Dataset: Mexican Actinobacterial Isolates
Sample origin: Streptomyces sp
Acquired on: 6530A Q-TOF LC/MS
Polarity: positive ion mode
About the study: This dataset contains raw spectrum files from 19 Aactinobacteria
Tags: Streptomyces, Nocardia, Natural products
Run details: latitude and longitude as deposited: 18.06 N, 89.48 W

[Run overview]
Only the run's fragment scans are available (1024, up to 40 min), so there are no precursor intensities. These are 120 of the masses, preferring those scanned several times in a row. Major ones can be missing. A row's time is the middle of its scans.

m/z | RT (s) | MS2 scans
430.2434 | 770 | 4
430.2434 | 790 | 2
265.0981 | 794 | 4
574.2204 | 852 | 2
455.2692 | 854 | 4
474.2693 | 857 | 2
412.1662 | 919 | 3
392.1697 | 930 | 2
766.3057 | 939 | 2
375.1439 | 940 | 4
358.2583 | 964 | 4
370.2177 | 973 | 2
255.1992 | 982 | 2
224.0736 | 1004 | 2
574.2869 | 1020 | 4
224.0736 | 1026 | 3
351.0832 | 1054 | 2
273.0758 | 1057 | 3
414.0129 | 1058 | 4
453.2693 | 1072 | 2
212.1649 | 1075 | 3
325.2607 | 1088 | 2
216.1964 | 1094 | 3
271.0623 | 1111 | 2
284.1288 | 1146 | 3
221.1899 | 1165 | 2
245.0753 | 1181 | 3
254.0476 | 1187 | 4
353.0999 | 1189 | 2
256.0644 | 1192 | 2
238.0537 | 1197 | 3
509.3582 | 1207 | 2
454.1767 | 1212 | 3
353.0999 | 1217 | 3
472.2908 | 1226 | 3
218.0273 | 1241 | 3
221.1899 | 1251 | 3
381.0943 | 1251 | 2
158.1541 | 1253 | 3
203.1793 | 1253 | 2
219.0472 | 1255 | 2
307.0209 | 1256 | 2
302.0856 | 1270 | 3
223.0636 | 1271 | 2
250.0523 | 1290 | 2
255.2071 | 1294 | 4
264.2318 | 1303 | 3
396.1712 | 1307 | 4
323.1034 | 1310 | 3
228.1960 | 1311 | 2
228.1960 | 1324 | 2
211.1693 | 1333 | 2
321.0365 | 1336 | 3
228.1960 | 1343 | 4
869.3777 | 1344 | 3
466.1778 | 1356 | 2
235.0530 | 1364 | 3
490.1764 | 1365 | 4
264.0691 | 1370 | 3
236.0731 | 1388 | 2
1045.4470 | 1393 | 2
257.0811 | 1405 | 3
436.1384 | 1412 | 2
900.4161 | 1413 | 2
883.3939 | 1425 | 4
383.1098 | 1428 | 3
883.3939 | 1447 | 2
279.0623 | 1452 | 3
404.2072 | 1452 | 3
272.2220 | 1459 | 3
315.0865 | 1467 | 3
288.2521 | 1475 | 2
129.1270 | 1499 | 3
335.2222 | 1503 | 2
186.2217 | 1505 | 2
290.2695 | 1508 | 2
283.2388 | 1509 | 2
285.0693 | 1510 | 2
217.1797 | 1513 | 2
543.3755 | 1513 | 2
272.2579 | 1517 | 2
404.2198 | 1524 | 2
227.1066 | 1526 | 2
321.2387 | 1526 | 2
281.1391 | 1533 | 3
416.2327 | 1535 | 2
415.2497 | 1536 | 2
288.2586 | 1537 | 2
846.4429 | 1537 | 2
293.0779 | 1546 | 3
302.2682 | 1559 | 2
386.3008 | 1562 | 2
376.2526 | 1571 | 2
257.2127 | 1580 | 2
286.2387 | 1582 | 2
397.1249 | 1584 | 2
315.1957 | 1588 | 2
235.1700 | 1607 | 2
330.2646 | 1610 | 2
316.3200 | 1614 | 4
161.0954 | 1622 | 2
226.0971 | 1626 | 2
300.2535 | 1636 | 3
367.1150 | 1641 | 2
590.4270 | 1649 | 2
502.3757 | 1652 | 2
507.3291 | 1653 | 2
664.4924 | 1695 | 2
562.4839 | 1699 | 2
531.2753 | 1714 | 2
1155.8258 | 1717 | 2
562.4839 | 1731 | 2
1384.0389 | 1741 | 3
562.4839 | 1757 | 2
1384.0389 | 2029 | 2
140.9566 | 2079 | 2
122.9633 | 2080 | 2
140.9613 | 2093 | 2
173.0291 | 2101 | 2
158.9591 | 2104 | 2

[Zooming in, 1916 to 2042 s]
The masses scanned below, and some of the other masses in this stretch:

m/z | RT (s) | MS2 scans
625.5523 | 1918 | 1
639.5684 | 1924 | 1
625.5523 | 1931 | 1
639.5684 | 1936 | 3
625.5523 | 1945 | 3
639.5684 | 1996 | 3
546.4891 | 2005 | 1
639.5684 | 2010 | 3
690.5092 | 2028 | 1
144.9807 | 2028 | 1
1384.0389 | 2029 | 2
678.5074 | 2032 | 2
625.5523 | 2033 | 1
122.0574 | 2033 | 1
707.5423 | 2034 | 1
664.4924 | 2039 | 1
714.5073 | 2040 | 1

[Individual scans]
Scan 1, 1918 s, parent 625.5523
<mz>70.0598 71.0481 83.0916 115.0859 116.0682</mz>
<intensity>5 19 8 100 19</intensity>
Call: Ion formula probably C37H73N2O5+. Likely class: Carboxylic acids and derivatives.
Annotated peaks:
  71.0481: C4H7O+
  115.0859: C5H11N2O+
Ranked candidates for C37H72N2O5 [M+H]+:
  14% 5-amino-2-(9-decanoyloxydocosanoylamino)pentanoic acid, CCCCCCCCCCCCCC(CCCCCCCC(=O)NC(CCCN)C(=O)O)OC(=O)CCCCCCCCC
  5% 5-amino-2-(9-undecanoyloxyhenicosanoylamino)pentanoic acid, CCCCCCCCCCCCC(CCCCCCCC(=O)NC(CCCN)C(=O)O)OC(=O)CCCCCCCCCC
  5% 5-amino-2-(9-dodecanoyloxyicosanoylamino)pentanoic acid, CCCCCCCCCCCC(=O)OC(CCCCCCCCCCC)CCCCCCCC(=O)NC(CCCN)C(=O)O
  4% Ornithine-containing lipid, CC(C)CCCCCCCCCCCC(=O)OC(CCCCCCCCCCCC(C)C)CC(=O)NC(CCCN)C(=O)O
  3% 5-amino-2-(9-tridecanoyloxynonadecanoylamino)pentanoic acid, CCCCCCCCCCCCC(=O)OC(CCCCCCCCCC)CCCCCCCC(=O)NC(CCCN)C(=O)O
  69% not listed

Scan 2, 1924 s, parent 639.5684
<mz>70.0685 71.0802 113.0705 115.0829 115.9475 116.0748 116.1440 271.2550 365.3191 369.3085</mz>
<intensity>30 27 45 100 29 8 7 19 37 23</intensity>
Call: Ion formula probably C38H75N2O5+.

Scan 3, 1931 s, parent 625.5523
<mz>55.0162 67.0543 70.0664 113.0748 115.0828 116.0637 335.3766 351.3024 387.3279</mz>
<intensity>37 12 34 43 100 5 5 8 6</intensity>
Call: The ion is C37H73N2O5+. A better scan would help confirm this.

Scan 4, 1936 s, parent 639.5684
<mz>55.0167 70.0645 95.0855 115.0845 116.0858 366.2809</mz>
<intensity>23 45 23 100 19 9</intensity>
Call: Ion formula probably C38H75N2O5+.

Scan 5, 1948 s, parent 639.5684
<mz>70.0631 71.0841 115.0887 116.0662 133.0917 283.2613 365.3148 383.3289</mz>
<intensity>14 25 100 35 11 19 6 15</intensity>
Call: The ion is C38H75N2O5+. A better scan would help confirm this. Much of the strong signal is not assigned to this ion.

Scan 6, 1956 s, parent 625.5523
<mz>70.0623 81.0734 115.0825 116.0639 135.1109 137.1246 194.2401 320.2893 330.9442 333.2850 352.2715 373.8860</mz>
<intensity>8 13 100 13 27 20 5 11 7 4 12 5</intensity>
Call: The ion is C37H73N2O5+. A better scan would help confirm this.

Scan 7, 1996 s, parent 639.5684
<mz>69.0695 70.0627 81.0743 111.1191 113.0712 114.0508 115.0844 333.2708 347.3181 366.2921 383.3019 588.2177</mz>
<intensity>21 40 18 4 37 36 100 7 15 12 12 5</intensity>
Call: Ion formula probably C38H75N2O5+.

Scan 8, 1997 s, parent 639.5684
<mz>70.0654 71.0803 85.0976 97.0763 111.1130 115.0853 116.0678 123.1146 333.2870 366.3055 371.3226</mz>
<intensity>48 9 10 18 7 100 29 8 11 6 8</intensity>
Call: Likely formula C38H74N2O5 ([M+H]+, ion C38H75N2O5+).
Annotated peaks:
  70.0654: C4H8N+
  97.0763: C5H9N2+
  115.0853: C5H11N2O+
  371.3226: C21H43N2O3+
Ranked candidates for C38H74N2O5 [M+H]+:
  8% CCCCCCCCCCCCCCCCC(=O)OC(CCCCCCCCCCCCC)CC(=O)NC(CCCN)C(=O)O (in silico)
  3% CCCCCCCCCCCCCCCCC(=O)OC(CCCCCCCC)CCCCCCC(=O)NC(CCCN)C(=O)O
  3% CC(C)CCCCCCCCCCCCCC(=O)OC(CCCCCCCCCCC(C)C)CC(=O)NC(CCCN)C(=O)O (in silico)
  86% not listed

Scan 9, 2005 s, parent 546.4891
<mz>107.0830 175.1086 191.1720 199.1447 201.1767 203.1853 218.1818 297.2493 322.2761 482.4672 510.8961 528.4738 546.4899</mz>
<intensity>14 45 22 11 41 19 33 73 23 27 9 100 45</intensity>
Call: Mass differences fit H2O to 528.4738, CH2O2 + H2O to 482.4672.

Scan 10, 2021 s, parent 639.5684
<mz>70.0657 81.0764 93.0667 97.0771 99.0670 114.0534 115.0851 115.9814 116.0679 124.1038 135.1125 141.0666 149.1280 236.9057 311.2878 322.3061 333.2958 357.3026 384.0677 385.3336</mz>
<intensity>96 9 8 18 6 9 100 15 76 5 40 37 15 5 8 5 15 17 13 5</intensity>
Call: Ion formula probably C38H75N2O5+.
Annotated peaks:
  70.0657: C4H8N+
  93.0667: C2H9N2O2+
  97.0771: C5H9N2+
  114.0534: C5H8NO2+
  115.0851: C5H11N2O+
  135.1125: C5H15N2O2+
  141.0666: C6H9N2O2+
  149.1280: C6H17N2O2+
  322.3061: C21H40NO+
  333.2958: C19H41O4+
  357.3026: C21H41O4+
  385.3336: C23H45O4+
Ranked candidates for C38H74N2O5 [M+H]+:
  5% 5-amino-2-(7-docosanoyloxyundecanoylamino)pentanoic acid, CCCCCCCCCCCCCCCCCCCCCC(=O)OC(CCCC)CCCCCC(=O)NC(CCCN)C(=O)O
  4% 5-amino-2-(9-undecanoyloxydocosanoylamino)pentanoic acid, CCCCCCCCCCCCCC(CCCCCCCC(=O)NC(CCCN)C(=O)O)OC(=O)CCCCCCCCCC
  4% 5-amino-2-(7-tricosanoyloxydecanoylamino)pentanoic acid, CCCCCCCCCCCCCCCCCCCCCCC(=O)OC(CCC)CCCCCC(=O)NC(CCCN)C(=O)O
  4% 5-amino-2-(9-decanoyloxytricosanoylamino)pentanoic acid, CCCCCCCCCCCCCCC(CCCCCCCC(=O)NC(CCCN)C(=O)O)OC(=O)CCCCCCCCC
  83% not listed

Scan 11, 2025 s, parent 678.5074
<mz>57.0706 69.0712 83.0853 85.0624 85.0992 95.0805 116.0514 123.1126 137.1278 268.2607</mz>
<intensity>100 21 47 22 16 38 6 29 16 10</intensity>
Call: Likely formula C36H72NO8P ([M+H]+, ion C36H73NO8P+). Likely class: Glycerophospholipids.
Annotated peaks:
  57.0706: C4H9+
  69.0712: C5H9+
  83.0853: C6H11+
  85.0992: C6H13+
  268.2607: C17H34NO+

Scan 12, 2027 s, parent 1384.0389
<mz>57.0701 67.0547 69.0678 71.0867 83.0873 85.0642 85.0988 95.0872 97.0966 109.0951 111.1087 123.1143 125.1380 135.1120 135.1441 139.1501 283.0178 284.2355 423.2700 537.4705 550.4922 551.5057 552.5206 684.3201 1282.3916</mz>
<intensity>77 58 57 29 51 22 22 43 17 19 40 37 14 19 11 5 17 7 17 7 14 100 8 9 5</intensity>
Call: The ion is C74H149N2O16P2+. This ion alone may not settle the call.

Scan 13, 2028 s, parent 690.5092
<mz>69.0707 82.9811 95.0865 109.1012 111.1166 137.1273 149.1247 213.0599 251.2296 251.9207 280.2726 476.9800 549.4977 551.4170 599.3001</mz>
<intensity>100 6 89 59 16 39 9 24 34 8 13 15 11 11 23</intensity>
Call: The ion is C37H73NO8P+.
Annotated peaks:
  69.0707: C5H9+
  95.0865: C7H11+
  109.1012: C8H13+
  111.1166: C8H15+
  549.4977: C32H70O4P+

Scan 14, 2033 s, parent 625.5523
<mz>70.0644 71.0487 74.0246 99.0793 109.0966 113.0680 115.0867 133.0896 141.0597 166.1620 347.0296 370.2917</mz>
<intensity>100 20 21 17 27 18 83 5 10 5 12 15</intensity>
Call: Likely formula C37H72N2O5 ([M+H]+, ion C37H73N2O5+).
Annotated peaks:
  70.0644: C4H8N+
  71.0487: C4H7O+
  74.0246: C2H4NO2+
  99.0793: C6H11O+
  115.0867: C5H11N2O+
  370.2917: C21H40NO4+
Ranked candidates for C37H72N2O5 [M+H]+:
  17% 5-amino-2-(9-dodecanoyloxyicosanoylamino)pentanoic acid, CCCCCCCCCCCC(=O)OC(CCCCCCCCCCC)CCCCCCCC(=O)NC(CCCN)C(=O)O
  8% 5-amino-2-(9-tridecanoyloxynonadecanoylamino)pentanoic acid, CCCCCCCCCCCCC(=O)OC(CCCCCCCCCC)CCCCCCCC(=O)NC(CCCN)C(=O)O
  7% 5-amino-2-(9-decanoyloxydocosanoylamino)pentanoic acid, CCCCCCCCCCCCCC(CCCCCCCC(=O)NC(CCCN)C(=O)O)OC(=O)CCCCCCCCC
  6% 5-amino-2-(7-docosanoyloxydecanoylamino)pentanoic acid, CCCCCCCCCCCCCCCCCCCCCC(=O)OC(CCC)CCCCCC(=O)NC(CCCN)C(=O)O
  6% 5-amino-2-(9-undecanoyloxyhenicosanoylamino)pentanoic acid, CCCCCCCCCCCCC(CCCCCCCC(=O)NC(CCCN)C(=O)O)OC(=O)CCCCCCCCCC
  56% not listed

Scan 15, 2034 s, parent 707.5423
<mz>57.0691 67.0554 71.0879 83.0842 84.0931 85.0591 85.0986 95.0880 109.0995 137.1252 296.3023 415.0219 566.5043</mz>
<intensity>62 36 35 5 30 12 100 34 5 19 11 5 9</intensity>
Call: By mass alone: 67.0554 C5H7+, 57.0691 C4H9+.

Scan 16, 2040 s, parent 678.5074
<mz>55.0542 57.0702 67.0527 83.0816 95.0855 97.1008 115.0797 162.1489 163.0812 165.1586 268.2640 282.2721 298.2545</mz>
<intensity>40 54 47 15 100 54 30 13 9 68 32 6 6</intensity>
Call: Ion formula probably C36H73NO8P+. Likely class: Glycerophospholipids.
Annotated peaks:
  55.0542: C4H7+
  57.0702: C4H9+
  67.0527: C5H7+
  95.0855: C7H11+
  97.1008: C7H13+
  162.1489: C8H20NO2+
  268.2640: C17H34NO+
  298.2545: C21H32N+

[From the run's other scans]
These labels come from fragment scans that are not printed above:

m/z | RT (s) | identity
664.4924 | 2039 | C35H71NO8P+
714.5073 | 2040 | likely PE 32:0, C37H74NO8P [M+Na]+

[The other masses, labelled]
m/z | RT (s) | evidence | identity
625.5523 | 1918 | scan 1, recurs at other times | tentatively C37H73N2O5+ (perhaps background, or a peak's tail)
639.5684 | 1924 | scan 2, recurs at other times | tentatively C38H75N2O5+ (perhaps background, or a peak's tail)
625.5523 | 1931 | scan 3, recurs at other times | probably C37H73N2O5+ (perhaps background, or a peak's tail)
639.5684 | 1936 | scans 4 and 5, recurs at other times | tentatively C38H75N2O5+ (perhaps background, or a peak's tail)
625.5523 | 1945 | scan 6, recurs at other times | probably C37H73N2O5+ (perhaps background, or a peak's tail)
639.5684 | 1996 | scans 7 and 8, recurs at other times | probably C38H74N2O5 [M+H]+ (perhaps background, or a peak's tail)
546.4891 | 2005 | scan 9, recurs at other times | unassigned (perhaps background, or a peak's tail)
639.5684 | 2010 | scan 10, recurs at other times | tentatively C38H75N2O5+ (perhaps background, or a peak's tail)
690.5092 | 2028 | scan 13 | C37H73NO8P+
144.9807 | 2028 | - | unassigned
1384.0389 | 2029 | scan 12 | probably C74H149N2O16P2+
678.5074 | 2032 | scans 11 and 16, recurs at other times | probably C36H72NO8P [M+H]+ (perhaps background, or a peak's tail)
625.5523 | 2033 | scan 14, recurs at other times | probably C37H72N2O5 [M+H]+ (perhaps background, or a peak's tail)
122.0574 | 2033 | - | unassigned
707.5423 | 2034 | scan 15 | unassigned